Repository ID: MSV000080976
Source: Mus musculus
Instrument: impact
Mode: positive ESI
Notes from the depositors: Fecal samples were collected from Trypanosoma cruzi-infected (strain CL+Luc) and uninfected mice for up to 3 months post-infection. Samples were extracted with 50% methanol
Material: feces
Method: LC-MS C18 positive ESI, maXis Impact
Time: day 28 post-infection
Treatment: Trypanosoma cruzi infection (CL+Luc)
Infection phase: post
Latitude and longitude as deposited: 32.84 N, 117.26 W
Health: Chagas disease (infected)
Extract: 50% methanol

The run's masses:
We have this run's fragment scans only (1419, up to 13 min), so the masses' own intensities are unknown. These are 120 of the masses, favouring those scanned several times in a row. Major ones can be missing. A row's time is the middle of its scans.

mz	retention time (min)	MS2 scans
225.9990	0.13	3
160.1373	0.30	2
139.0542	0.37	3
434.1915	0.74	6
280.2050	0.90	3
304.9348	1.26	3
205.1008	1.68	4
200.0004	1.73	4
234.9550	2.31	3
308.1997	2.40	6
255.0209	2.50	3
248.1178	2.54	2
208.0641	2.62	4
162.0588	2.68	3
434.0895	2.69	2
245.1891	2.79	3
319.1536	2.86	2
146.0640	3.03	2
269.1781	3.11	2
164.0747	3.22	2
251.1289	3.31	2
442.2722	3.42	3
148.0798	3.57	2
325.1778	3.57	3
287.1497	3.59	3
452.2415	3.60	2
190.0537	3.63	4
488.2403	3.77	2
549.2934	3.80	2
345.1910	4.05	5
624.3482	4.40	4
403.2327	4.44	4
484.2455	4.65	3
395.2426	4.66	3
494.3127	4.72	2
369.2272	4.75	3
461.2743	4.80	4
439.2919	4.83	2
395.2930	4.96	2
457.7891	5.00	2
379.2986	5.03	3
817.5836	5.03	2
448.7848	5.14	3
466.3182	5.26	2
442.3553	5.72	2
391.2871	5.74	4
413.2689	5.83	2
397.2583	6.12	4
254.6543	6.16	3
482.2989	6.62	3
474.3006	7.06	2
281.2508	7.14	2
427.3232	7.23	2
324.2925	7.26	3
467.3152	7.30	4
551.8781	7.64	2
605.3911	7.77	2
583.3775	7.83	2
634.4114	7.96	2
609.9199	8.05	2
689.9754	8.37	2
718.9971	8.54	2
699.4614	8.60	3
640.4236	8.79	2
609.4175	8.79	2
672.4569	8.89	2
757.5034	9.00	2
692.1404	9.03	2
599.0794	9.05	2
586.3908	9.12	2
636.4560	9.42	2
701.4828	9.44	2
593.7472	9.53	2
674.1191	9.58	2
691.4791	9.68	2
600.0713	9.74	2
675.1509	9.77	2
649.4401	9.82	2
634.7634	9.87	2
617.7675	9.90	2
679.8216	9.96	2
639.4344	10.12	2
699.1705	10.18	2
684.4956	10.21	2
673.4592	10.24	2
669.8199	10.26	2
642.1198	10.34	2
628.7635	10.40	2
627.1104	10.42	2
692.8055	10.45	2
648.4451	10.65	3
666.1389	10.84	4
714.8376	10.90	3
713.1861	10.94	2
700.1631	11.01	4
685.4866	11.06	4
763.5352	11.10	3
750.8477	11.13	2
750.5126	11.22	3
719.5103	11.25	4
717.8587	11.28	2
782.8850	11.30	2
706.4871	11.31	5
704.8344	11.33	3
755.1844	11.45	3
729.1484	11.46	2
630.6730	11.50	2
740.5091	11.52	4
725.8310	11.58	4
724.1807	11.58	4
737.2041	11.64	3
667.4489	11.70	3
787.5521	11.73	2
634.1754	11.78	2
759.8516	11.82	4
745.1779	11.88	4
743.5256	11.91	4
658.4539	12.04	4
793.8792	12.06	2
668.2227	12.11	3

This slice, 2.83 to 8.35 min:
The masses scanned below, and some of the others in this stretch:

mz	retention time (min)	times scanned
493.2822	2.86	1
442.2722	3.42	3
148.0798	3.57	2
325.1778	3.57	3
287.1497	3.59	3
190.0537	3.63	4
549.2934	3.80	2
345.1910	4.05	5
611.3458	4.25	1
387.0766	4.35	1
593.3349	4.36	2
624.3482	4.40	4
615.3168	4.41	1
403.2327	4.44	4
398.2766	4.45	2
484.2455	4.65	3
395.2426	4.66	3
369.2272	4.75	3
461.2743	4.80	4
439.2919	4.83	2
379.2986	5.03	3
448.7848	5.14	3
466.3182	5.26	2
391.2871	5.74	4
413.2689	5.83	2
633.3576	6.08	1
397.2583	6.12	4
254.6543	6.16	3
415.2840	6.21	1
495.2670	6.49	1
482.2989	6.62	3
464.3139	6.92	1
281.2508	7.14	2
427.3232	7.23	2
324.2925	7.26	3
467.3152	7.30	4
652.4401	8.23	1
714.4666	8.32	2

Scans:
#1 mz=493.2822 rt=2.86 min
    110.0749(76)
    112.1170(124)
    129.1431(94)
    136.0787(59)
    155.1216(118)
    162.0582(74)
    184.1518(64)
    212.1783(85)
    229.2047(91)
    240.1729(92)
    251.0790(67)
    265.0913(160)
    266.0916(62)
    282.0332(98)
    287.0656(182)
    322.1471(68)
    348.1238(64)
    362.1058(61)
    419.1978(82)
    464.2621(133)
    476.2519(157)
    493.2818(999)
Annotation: Tentative composition C28H37N4O4+. A better scan would help confirm this.

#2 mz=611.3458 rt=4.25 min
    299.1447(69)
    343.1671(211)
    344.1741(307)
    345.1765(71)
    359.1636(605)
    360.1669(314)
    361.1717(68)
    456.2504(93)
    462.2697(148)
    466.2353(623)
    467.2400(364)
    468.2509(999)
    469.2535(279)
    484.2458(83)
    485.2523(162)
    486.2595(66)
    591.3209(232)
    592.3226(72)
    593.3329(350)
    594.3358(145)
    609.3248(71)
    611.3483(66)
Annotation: Tentative composition C33H47N4O7+. The call may need more than this one scan. (p = 0.57).
Peak formulas, by exact mass:
  299.1447 = C22H19O+
  343.1671 = C19H23N2O4+
  344.1741 = C16H26NO7+
  456.2504 = C25H34N3O5+
  466.2353 = C26H32N3O5+
  467.2400 = C30H31N2O3+
  468.2509 = C26H34N3O5+
  484.2458 = C26H34N3O6+
  485.2523 = C28H37O7+
  486.2595 = C26H36N3O6+
  593.3329 = C33H45N4O6+ loss of H2O
  611.3483 = precursor

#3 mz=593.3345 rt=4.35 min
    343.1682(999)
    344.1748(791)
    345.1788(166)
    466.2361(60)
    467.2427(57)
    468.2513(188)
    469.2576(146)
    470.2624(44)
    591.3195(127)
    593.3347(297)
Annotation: Likely formula C33H44N4O6 ([M+H]+, ion C33H45N4O6+). (p = 0.88). Likely class: Tetrapyrroles and derivatives.
Candidates for C33H44N4O6 [M+H]+, with the chance of each:
  CCC1=C(C)C(=O)NC1CC1=NC(=Cc2[nH]c(CC3NC(=O)C(CC)C3C)c(C)c2CCC(=O)O)C(CCC(=O)O)=C1C (in silico): 12%
  CCC=C(C)C(Cc1[nH]c(C=C2N=C(CC3NC(=O)C(C)=C3CC)C(C)=C2CCC(=O)O)c(CCC(=O)O)c1C)NC=O: 4%
  not listed: 84%
Peak formulas, by exact mass:
  466.2361 = C26H32N3O5+
  467.2427 = C28H35O6+
  468.2513 = C26H34N3O5+
  469.2576 = C28H37O6+
  593.3347 = precursor

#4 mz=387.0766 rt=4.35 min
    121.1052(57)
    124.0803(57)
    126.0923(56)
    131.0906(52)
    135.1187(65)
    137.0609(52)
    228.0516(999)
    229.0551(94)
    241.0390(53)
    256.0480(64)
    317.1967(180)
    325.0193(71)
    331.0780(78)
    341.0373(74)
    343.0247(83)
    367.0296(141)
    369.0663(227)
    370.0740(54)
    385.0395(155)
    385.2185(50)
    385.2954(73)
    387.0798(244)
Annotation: Mass differences fit H2O to 369.0663.

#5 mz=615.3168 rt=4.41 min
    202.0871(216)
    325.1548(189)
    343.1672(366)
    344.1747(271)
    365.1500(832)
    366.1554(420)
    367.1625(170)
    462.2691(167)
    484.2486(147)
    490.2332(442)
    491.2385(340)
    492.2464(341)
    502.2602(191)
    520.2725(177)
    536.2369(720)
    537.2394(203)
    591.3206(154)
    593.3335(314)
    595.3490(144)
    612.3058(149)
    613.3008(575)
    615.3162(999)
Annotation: Appears at about the same time as scan 3, and together they fit one molecule, C33H44N4O6, as [M+H]+ there and [M+Na]+ here. [M+Na]+ of C33H44N4O6; best candidate, uncertain: C=CC1=C(C)C(Cc2[nH]c(CC3=C(CCC(=O)O)C(C)C(=CC4NC(=O)C(C)C4CC)N3)c(CCC(=O)O)c2C)NC1=O. (p = 0.52).
Candidates for C33H44N4O6 [M+Na]+, with the chance of each:
  C=CC1=C(C)C(Cc2[nH]c(CC3=C(CCC(=O)O)C(C)C(=CC4NC(=O)C(C)C4CC)N3)c(CCC(=O)O)c2C)NC1=O: 52%
  not listed: 48%
Peak formulas, by exact mass:
  202.0871 = C12H12NO2+
  462.2691 = C29H36NO4+
  491.2385 = C32H31N2O3+
  492.2464 = C26H35N3NaO5+
  615.3162 = precursor

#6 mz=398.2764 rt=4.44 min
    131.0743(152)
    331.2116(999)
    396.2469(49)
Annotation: Likely formula C18H36O8 ([M+NH4]+, ion C18H40NO8+). This ion alone may not settle the call. (p = 0.79).
Peak formulas, by exact mass:
  331.2116 = C17H31O6+

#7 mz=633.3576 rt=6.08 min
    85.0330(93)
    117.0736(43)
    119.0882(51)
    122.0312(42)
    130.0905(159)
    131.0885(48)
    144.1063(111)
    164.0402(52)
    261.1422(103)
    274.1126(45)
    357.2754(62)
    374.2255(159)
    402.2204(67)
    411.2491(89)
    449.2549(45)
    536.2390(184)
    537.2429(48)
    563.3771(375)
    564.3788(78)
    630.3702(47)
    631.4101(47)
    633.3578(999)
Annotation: Unknown.

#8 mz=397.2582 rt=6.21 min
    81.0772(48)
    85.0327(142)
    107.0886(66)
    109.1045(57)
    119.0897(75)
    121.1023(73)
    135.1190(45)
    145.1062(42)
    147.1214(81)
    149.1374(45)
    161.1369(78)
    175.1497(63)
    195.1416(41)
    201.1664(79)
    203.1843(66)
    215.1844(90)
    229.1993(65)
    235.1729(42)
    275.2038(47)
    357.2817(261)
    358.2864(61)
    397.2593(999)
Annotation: No annotation.

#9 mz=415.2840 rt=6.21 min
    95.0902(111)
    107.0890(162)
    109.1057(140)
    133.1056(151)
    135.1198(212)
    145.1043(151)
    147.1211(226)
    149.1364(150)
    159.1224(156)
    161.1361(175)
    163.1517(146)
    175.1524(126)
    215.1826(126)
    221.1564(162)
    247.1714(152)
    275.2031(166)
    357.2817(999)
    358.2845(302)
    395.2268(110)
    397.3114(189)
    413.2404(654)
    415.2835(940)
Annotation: Composition C24H40NaO4+; not identified further. A better scan would help confirm this.

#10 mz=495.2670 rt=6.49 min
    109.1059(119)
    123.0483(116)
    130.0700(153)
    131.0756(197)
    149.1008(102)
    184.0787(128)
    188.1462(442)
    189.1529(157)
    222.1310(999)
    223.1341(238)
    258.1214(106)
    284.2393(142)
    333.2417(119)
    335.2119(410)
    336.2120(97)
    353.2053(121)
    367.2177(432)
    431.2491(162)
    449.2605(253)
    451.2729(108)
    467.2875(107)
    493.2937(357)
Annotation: Mass differences fit CH2O2 to 449.2605, CH2O2 + H2O to 431.2491.

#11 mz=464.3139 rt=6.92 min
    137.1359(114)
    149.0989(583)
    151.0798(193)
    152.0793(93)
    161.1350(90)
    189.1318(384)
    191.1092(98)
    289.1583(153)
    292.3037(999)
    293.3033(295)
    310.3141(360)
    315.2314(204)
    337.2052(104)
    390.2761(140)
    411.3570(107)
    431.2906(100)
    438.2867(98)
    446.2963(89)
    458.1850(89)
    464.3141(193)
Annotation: Tentatively the lipid LPE O-18:2 (C23H46NO6P, [M+H]+). (p = 0.70).
Peak formulas, by exact mass:
  161.1350 = C12H17+
  191.1092 = C12H15O2+
  289.1583 = C14H26O4P+
  292.3037 = C20H38N+
  310.3141 = C20H40NO+
  315.2314 = C21H31O2+
  390.2761 = C20H41NO4P+ loss of C3H6O2
  464.3141 = precursor

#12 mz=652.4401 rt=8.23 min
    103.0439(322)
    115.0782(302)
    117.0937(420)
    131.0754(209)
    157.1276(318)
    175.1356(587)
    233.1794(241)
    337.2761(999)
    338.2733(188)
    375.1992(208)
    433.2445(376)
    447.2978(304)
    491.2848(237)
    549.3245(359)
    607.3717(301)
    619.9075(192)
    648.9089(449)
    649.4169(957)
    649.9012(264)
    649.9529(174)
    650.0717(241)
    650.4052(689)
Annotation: No confident match or formula.

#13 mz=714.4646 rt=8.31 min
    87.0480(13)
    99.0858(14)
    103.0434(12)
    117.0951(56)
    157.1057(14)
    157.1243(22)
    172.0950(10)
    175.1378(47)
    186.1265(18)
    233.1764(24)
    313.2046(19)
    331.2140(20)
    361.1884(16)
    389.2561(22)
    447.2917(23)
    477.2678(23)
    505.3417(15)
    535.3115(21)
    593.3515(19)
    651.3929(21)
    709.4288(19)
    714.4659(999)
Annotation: Unknown.

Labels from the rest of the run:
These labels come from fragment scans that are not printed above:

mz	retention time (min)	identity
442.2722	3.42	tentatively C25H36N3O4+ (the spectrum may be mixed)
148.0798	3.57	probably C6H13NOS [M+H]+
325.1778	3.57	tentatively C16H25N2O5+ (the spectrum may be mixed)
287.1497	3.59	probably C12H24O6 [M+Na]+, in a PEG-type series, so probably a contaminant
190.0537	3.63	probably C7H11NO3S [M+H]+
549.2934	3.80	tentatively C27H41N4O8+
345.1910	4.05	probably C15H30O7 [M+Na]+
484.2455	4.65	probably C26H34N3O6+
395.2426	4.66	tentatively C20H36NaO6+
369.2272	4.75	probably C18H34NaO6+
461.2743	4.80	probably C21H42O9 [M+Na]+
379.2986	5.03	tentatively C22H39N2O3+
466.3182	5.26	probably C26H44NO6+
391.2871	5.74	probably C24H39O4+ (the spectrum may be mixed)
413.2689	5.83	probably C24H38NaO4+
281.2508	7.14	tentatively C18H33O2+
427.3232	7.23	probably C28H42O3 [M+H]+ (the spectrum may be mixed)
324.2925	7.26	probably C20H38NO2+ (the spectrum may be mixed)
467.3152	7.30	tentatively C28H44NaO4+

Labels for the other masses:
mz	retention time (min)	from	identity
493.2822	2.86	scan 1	tentatively C28H37N4O4+
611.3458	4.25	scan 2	tentatively C33H47N4O7+
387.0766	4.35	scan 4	unknown
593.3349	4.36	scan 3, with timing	probably [M+H]+ of the molecule that gives 615.3168 (C33H44N4O6)
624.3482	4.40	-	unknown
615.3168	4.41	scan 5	tentatively C=CC1=C(C)C(Cc2[nH]c(CC3=C(CCC(=O)O)C(C)C(=CC4NC(=O)C(C)C4CC)N3)c(CCC(=O)O)c2C)NC1=O, C33H44N4O6 [M+Na]+
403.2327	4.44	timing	probably [M+Na]+ of the molecule that gives 398.2766 (C18H36O8)
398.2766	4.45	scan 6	probably C18H36O8 [M+NH4]+
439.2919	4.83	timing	probably [M+H]+ of the molecule that gives 461.2743 (C21H42O9)
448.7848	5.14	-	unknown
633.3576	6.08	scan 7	unknown
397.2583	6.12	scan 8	unknown
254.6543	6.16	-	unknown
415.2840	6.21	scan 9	probably C24H40NaO4+
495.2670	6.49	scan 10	unknown
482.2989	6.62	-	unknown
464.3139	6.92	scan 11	tentatively LPE O-18:2, C23H46NO6P [M+H]+
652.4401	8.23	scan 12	unknown
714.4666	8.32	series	likely a PEG-type polymer or detergent, one of a series 44.026 Da apart in neutral mass

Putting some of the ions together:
- At 4.41 min, 2 masses probably come from one molecule, tentatively C=CC1=C(C)C(Cc2[nH]c(CC3=C(CCC(=O)O)C(C)C(=CC4NC(=O)C(C)C4CC)N3)c(CCC(=O)O)c2C)NC1=O (C33H44N4O6): 615.3168 [M+Na]+ and 593.3349 [M+H]+.
- At 4.45 min, 2 masses probably come from one molecule, C18H36O8: 398.2766 [M+NH4]+ and 403.2327 [M+Na]+.
- At 4.80 min, 2 masses probably come from one molecule, C21H42O9: 461.2743 [M+Na]+ and 439.2919 [M+H]+.